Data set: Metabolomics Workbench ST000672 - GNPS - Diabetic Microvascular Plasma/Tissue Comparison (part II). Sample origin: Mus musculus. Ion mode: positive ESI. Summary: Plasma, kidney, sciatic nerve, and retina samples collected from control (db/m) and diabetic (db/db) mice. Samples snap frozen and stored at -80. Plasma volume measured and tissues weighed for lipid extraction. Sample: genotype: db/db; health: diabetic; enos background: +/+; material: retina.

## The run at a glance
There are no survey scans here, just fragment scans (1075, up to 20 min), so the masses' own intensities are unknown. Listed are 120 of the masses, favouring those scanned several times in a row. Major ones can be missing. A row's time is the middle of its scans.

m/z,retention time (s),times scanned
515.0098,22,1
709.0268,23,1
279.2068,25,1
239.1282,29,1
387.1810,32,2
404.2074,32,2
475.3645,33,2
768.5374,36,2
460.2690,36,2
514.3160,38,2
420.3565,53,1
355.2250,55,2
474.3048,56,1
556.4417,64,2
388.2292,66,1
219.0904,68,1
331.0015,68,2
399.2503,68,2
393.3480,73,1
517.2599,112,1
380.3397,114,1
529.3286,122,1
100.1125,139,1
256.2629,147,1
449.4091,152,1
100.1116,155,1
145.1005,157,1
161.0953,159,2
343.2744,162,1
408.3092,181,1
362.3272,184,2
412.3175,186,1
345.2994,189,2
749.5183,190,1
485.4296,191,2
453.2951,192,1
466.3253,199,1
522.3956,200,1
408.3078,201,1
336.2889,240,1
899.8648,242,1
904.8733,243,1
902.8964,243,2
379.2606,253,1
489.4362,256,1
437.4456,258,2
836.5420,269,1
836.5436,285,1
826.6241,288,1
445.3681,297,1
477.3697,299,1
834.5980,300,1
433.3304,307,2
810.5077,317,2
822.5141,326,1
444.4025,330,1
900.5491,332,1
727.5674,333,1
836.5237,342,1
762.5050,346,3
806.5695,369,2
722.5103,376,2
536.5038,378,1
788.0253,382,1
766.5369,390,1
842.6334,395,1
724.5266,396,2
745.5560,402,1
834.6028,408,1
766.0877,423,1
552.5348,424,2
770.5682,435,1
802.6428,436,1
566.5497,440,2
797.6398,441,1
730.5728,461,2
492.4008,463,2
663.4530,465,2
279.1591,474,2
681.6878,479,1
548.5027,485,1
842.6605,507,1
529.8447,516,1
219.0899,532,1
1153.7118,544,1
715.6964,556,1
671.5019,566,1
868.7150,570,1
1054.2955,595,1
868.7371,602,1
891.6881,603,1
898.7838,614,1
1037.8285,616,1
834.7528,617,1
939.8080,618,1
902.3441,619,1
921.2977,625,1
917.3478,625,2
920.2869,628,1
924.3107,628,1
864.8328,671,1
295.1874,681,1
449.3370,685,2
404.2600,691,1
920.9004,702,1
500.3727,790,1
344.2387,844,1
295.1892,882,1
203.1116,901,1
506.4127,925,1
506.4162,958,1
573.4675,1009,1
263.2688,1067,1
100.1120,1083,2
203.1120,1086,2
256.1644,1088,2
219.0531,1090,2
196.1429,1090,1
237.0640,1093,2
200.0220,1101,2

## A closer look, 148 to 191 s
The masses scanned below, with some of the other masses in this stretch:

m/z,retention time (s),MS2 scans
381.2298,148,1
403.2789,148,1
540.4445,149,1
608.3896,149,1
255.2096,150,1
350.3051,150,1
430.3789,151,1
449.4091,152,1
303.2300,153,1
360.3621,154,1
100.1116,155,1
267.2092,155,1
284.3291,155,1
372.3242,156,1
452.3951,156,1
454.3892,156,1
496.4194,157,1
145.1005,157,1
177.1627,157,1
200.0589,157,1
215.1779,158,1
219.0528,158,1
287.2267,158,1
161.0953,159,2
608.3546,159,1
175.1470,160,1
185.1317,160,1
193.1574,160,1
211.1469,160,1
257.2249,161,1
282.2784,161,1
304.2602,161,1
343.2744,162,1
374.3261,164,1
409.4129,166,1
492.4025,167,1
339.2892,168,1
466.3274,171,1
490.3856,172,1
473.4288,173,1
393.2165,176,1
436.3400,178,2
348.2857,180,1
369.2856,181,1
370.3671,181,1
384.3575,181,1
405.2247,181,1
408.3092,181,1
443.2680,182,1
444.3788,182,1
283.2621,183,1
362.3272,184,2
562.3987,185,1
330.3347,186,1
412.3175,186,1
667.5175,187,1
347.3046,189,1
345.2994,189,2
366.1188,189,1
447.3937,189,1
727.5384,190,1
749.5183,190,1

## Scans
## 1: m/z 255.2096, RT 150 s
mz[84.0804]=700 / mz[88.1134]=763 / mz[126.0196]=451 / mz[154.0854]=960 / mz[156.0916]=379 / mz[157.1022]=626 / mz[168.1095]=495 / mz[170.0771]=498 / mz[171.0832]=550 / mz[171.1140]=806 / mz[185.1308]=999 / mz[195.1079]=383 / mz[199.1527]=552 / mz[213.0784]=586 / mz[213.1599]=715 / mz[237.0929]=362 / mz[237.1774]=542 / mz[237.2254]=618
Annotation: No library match. Formula: undetermined.

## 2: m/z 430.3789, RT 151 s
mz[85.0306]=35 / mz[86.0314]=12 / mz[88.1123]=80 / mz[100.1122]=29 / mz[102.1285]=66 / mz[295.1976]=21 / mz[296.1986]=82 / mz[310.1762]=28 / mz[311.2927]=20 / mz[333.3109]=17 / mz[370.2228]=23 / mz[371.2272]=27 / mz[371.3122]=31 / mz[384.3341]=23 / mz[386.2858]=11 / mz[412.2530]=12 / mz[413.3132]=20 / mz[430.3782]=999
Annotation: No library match. Formula: undetermined. By mass alone: 102.1285 C6H16N+, 100.1122 C6H14N+, 88.1123 C5H14N+.

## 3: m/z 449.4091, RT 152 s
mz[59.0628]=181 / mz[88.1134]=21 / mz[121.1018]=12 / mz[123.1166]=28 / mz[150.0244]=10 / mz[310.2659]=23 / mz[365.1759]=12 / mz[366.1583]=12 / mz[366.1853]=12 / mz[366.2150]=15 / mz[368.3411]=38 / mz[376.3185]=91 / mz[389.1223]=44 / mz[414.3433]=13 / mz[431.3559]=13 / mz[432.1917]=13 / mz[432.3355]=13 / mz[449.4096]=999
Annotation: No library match. Formula: undetermined. By mass alone: 123.1166 C9H15+, 121.1018 C9H13+.

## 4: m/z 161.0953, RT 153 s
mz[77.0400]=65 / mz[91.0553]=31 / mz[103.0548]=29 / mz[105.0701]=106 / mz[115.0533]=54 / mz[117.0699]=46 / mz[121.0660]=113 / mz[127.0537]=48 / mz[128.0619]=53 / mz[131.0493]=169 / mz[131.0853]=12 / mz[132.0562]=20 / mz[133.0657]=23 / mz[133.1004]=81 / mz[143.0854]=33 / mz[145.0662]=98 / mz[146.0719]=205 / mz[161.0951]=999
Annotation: Ion formula C11H13O+; adduct and structure open. Confidence 1.00.
Peak formulas, by exact mass: 161.0951 precursor | 146.0719 C10H10O+• | 143.0854 C11H11+ (H2O lost) | 133.1004 C10H13+ (CO lost) | 133.0657 C9H9O+ (C2H4 lost) | 131.0853 C10H11+ (CH2O lost) | 131.0493 C9H7O+ (C2H6 lost) | 128.0619 C10H8+• | 127.0537 C10H7+ | 117.0699 C9H9+ (C2H4O lost) | 115.0533 C9H7+ (C2H6O lost) | 105.0701 C8H9+ (C3H4O lost) | 103.0548 C8H7+ (C3H6O lost)

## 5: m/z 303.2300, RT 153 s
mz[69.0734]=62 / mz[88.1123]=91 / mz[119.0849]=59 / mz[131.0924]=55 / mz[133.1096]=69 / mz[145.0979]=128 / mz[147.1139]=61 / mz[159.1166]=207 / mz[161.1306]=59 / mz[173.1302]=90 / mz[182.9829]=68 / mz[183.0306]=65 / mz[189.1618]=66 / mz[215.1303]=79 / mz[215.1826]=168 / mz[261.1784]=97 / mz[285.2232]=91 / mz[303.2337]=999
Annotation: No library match. Formula: undetermined. By mass alone: 159.1166 C12H15+, 119.0849 C9H11+, 88.1123 C5H14N+.

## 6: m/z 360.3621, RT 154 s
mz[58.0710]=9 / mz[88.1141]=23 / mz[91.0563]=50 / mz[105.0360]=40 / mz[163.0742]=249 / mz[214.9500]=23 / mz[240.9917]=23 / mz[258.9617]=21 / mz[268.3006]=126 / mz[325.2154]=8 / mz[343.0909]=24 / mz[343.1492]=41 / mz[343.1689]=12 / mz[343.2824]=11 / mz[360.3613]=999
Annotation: Tentative composition C25H46N+. The call may need more than this one scan.

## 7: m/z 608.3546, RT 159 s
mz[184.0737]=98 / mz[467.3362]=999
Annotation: Tentative composition C29H55NO10P+. Confidence 0.53.
Peak formulas, by exact mass: 467.3362 C27H47O6+ (C2H8NO4P lost) | 184.0737 C5H15NO4P+

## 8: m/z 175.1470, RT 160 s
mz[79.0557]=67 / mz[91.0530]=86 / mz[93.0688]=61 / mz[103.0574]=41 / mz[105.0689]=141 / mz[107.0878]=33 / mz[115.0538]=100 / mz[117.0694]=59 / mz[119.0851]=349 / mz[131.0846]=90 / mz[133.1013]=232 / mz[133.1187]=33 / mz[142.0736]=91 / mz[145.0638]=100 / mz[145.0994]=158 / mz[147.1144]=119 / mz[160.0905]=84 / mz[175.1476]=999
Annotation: Ion formula C13H19+; adduct and structure open. A better scan would help confirm this.

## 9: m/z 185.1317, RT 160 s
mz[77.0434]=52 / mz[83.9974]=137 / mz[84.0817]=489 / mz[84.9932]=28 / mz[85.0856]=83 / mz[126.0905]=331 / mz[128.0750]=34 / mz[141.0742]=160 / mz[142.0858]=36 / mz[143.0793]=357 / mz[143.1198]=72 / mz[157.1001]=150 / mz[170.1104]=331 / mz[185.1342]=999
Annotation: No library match. Formula: undetermined. Mass differences fit C2H4 to 157.1001.

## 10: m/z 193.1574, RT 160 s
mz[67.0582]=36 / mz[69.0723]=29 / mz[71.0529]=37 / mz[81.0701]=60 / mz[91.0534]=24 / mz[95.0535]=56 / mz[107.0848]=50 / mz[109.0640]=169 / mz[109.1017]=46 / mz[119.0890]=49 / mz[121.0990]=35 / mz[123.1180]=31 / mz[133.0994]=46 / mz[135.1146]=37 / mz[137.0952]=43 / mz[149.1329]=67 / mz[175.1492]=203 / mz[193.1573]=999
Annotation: Tentative composition C13H21O+. A better scan would help confirm this. Confidence 0.82.
Chance of each structure for C13H20O [M+H]+: beta-ionone, CC(=O)C=CC1=C(C)CCCC1(C)C 0.08 | pseudoionone, CC(=O)C=CC=C(C)CCC=C(C)C 0.04 | something else 0.88
Peak formulas, by exact mass: 193.1573 precursor | 175.1492 C13H19+ (H2O lost) | 149.1329 C11H17+ (C2H4O lost) | 137.0952 C9H13O+ (C4H8 lost) | 109.1017 C8H13+ (C5H8O lost) | 109.0640 C7H9O+ (C6H12 lost) | 107.0848 C8H11+ (C5H10O lost) | 91.0534 C7H7+ (C6H14O lost) | 81.0701 C6H9+ (C7H12O lost)

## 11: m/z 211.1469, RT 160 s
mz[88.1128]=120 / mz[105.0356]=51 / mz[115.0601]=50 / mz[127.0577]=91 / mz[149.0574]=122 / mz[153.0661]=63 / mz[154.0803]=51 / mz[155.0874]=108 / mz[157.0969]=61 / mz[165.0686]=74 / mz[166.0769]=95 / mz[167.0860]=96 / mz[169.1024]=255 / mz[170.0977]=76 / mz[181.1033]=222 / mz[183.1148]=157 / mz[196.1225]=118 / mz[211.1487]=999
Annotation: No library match. Formula: undetermined. Mass differences fit C2H4 to 183.1148. By mass alone: 88.1128 C5H14N+.

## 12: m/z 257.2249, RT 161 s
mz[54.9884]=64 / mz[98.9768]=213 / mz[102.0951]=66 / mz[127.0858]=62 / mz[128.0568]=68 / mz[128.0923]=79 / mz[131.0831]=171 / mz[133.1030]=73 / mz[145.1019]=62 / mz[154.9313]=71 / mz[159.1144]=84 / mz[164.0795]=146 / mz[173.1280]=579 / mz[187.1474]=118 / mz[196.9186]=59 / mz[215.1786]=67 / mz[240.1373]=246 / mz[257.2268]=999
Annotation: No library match. Formula: undetermined. Mass differences fit C3H6 to 215.1786.

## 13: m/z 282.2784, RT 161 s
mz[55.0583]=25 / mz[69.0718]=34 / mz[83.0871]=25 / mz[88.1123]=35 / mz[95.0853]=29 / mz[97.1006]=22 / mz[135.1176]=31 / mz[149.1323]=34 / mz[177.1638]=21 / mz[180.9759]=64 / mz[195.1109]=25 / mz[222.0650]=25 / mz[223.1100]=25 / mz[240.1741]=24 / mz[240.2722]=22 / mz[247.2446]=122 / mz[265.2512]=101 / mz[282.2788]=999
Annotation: Ion formula C18H36NO+; adduct and structure open.

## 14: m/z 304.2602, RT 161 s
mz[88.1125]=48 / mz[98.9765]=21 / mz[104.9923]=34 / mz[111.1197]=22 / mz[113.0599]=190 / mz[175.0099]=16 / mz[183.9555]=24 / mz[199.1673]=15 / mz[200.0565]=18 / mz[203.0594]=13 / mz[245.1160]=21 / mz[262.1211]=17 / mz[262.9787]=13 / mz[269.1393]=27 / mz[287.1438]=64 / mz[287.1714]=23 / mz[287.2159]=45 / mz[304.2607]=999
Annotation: Ion formula C18H35NNaO+; adduct and structure open. This ion alone may not settle the call.

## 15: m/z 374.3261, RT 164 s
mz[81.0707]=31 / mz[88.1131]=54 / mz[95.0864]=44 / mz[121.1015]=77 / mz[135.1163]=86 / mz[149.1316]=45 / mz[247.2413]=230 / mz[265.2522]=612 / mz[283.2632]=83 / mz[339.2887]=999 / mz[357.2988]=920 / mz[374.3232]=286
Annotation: Ion formula C21H44NO4+; adduct and structure open. Confidence 1.00. Likely class: Glycerolipids.
Peak formulas, by exact mass: 374.3232 precursor | 357.2988 C21H41O4+ (NH3 lost) | 339.2887 C21H39O3+ (H2O + NH3 lost) | 283.2632 C18H35O2+ (C3H9NO2 lost) | 265.2522 C18H33O+ | 247.2413 C18H31+ | 149.1316 C11H17+ | 135.1163 C10H15+ | 121.1015 C9H13+ | 95.0864 C7H11+

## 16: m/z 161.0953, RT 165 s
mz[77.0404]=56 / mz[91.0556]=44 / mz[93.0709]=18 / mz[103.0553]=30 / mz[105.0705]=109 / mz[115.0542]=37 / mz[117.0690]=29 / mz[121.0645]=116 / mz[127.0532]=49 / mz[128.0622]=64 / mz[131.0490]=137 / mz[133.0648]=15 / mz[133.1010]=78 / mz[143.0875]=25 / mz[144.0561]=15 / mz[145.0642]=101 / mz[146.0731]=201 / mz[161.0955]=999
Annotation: Ion formula C11H13O+; adduct and structure open. Confidence 1.00.
Peak formulas, by exact mass: 161.0955 precursor | 146.0731 C10H10O+• | 145.0642 C10H9O+ (CH4 lost) | 133.1010 C10H13+ (CO lost) | 133.0648 C9H9O+ (C2H4 lost) | 131.0490 C9H7O+ (C2H6 lost) | 128.0622 C10H8+• | 121.0645 C8H9O+ (C3H4 lost) | 117.0690 C9H9+ (C2H4O lost) | 115.0542 C9H7+ (C2H6O lost) | 105.0705 C8H9+ (C3H4O lost) | 93.0709 C7H9+ (C4H4O lost)

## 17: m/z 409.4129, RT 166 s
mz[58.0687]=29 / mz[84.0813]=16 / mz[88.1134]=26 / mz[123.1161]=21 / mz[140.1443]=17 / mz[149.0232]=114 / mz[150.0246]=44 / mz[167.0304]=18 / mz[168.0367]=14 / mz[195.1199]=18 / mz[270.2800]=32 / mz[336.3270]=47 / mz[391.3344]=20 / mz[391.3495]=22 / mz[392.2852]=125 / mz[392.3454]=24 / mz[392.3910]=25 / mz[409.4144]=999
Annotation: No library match. Formula: undetermined. By mass alone: 140.1443 C9H18N+, 123.1161 C9H15+, 84.0813 C5H10N+.

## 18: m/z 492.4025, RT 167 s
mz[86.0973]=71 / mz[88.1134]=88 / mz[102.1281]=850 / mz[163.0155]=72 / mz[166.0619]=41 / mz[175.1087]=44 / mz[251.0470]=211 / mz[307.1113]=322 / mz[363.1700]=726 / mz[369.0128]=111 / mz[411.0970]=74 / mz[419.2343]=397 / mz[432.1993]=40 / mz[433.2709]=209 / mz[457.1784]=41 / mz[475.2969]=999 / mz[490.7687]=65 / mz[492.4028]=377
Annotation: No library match. Formula: undetermined. By mass alone: 102.1281 C6H16N+, 86.0973 C5H12N+.

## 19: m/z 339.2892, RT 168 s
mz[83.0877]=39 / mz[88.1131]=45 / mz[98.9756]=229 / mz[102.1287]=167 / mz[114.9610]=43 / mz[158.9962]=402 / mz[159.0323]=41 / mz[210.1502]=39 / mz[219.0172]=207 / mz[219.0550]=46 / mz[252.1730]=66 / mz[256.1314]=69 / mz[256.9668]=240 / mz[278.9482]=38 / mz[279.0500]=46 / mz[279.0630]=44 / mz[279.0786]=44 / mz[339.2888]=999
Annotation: Tentative composition C21H39O3+. This ion alone may not settle the call.

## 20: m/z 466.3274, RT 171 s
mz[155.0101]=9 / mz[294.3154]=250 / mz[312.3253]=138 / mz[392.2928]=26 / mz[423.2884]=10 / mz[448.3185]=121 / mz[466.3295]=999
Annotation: C23H49NO6P+; most likely C23H48NO6P as [M+H]+. No structure assigned. Confidence 0.98. Likely class: Glycerophospholipids.
Peak formulas, by exact mass: 466.3295 precursor | 448.3185 C23H47NO5P+ (H2O lost) | 392.2928 C20H43NO4P+ (C3H6O2 lost) | 312.3253 C20H42NO+ (C3H7O5P lost) | 294.3154 C20H40N+ (C3H9O6P lost)

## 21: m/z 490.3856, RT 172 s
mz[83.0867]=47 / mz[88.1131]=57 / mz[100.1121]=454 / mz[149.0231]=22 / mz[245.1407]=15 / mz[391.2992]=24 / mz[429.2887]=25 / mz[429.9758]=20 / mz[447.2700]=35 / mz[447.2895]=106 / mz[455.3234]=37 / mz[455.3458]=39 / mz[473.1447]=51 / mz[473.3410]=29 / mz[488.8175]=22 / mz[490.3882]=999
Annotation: Tentative composition C30H52NO4+. A better scan would help confirm this. Confidence 0.71.
Peak formulas, by exact mass: 490.3882 precursor | 391.2992 C28H39O+ | 149.0231 C8H5O3+ | 100.1121 C6H14N+

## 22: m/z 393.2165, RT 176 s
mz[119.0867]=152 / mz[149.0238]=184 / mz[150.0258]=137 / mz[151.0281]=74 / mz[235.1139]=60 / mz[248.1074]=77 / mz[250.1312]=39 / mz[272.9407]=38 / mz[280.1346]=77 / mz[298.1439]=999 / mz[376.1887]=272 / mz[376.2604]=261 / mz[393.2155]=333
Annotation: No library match. Formula candidates: C16H33N4O5S+, score 0.22.

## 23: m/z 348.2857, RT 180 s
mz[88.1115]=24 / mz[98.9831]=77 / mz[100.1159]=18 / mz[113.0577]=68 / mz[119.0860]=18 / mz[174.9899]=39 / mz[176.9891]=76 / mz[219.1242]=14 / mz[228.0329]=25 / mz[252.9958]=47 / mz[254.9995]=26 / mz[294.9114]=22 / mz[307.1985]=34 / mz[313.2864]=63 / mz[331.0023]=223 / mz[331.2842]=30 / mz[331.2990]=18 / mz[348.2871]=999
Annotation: Tentative composition C20H39NNaO2+. This ion alone may not settle the call.

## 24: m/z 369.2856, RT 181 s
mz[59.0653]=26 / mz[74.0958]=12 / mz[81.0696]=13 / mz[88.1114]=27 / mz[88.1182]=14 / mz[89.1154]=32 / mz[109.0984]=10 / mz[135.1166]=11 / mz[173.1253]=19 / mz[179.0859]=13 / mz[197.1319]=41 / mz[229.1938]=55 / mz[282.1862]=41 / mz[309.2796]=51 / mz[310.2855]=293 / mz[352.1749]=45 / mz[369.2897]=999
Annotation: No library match. Formula candidates: C19H37N4O3+, score 0.16. By mass alone: 88.1114 C5H14N+.

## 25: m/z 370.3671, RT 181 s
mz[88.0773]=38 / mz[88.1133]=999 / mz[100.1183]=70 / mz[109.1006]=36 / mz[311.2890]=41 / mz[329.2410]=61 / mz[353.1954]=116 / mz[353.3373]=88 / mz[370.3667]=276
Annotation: Ion formula C23H48NO2+; adduct and structure open. A better scan would help confirm this.

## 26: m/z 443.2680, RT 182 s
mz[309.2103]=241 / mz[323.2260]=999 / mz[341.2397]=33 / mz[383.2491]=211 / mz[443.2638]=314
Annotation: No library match. Formula candidates: C29H35N2O2+, score 0.32. Mass differences fit C2H4O2 to 383.2491.

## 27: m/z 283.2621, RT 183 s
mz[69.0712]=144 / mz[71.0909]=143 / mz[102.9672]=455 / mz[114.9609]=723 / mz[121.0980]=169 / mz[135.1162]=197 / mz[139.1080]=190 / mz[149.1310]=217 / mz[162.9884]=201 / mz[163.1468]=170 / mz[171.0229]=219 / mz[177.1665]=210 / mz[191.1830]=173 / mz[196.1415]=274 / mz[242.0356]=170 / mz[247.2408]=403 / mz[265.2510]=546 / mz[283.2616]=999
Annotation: Tentative composition C18H35O2+.

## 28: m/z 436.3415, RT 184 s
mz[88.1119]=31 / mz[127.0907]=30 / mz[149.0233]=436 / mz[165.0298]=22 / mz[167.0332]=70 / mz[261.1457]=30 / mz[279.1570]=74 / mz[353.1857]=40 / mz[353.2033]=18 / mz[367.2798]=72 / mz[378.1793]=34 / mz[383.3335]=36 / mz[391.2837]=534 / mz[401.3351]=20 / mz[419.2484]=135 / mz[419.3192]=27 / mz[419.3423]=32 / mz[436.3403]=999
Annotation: Tentative composition C26H46NO4+. A better scan would help confirm this. Confidence 0.70.
Chance of each structure for C26H42O4 [M+NH4]+: Dinonyl phthalate, CCCCCCCCCOC(=O)c1ccccc1C(=O)OCCCCCCCCC 0.10 | bis(2-ethylheptyl) benzene-1,2-dicarboxylate, CCCCCC(CC)COC(=O)c1ccccc1C(=O)OCC(CC)CCCCC 0.04 | Octyl decyl phthalate, CCCCCCCCCCOC(=O)c1ccccc1C(=O)OCCCCCCCC 0.04 | 2-octadecoxycarbonylbenzoic acid, CCCCCCCCCCCCCCCCCCOC(=O)c1ccccc1C(=O)O 0.03 | something else 0.79
Peak formulas, by exact mass: 436.3403 precursor | 391.2837 C24H39O4+ (C2H7N lost) | 167.0332 C8H7O4+ | 149.0233 C8H5O3+ | 88.1119 C5H14N+

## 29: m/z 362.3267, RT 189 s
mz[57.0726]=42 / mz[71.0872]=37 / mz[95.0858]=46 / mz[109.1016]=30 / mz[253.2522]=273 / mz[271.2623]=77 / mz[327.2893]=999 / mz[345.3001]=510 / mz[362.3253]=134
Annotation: Probably MG 17:0, C20H40O4, as [M+NH4]+. Confidence 0.83.
Peak formulas, by exact mass: 362.3253 precursor | 345.3001 C20H41O4+ (NH3 lost) | 327.2893 C20H39O3+ (H2O + NH3 lost) | 271.2623 C17H35O2+ (C3H9NO2 lost) | 253.2522 C17H33O+ | 95.0858 C7H11+

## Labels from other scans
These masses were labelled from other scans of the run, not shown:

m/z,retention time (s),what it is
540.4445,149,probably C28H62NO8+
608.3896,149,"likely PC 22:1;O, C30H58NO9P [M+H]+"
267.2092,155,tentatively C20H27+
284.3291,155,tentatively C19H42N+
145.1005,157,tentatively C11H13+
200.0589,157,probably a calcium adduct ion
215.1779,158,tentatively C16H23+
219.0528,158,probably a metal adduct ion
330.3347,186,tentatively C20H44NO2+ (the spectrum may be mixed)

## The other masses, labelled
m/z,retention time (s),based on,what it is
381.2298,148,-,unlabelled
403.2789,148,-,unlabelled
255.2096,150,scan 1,unlabelled
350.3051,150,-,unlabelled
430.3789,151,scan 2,unlabelled
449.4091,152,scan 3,unlabelled
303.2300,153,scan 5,unlabelled
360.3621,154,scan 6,tentatively C25H46N+
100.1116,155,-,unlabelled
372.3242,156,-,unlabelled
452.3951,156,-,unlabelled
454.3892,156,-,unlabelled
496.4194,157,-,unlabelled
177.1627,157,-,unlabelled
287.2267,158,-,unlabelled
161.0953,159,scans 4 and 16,C11H13O+
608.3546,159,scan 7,tentatively C29H55NO10P+
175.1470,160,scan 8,probably C13H19+
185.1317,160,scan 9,unlabelled
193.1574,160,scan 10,tentatively C13H21O+
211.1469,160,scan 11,unlabelled
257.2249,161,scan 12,unlabelled
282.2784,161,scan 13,probably C18H36NO+
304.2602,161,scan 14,probably C18H35NNaO+
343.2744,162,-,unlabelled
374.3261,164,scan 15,C21H44NO4+
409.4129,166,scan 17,unlabelled
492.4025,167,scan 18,unlabelled
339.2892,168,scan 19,tentatively C21H39O3+
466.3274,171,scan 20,probably C23H48NO6P [M+H]+
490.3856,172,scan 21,tentatively C30H52NO4+
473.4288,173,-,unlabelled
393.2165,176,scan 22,unlabelled
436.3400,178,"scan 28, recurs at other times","tentatively C26H46NO4+ (perhaps background, or a peak's tail)"
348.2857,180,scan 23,tentatively C20H39NNaO2+
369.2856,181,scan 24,unlabelled
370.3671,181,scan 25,probably C23H48NO2+
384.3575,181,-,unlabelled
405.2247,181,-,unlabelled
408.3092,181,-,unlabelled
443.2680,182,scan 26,unlabelled
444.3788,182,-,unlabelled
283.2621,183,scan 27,tentatively C18H35O2+
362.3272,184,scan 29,"likely MG 17:0, C20H40O4 [M+NH4]+"
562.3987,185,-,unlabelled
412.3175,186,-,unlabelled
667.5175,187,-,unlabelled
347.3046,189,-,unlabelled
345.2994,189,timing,probably [M+H]+ of the molecule that gives 362.3272 (likely MG 17:0)
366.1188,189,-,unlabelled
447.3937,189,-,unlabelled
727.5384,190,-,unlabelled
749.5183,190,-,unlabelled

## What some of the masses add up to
- At 184 s, 2 masses probably come from one molecule, likely MG 17:0 (C20H40O4): 362.3272 [M+NH4]+ and 345.2994 [M+H]+.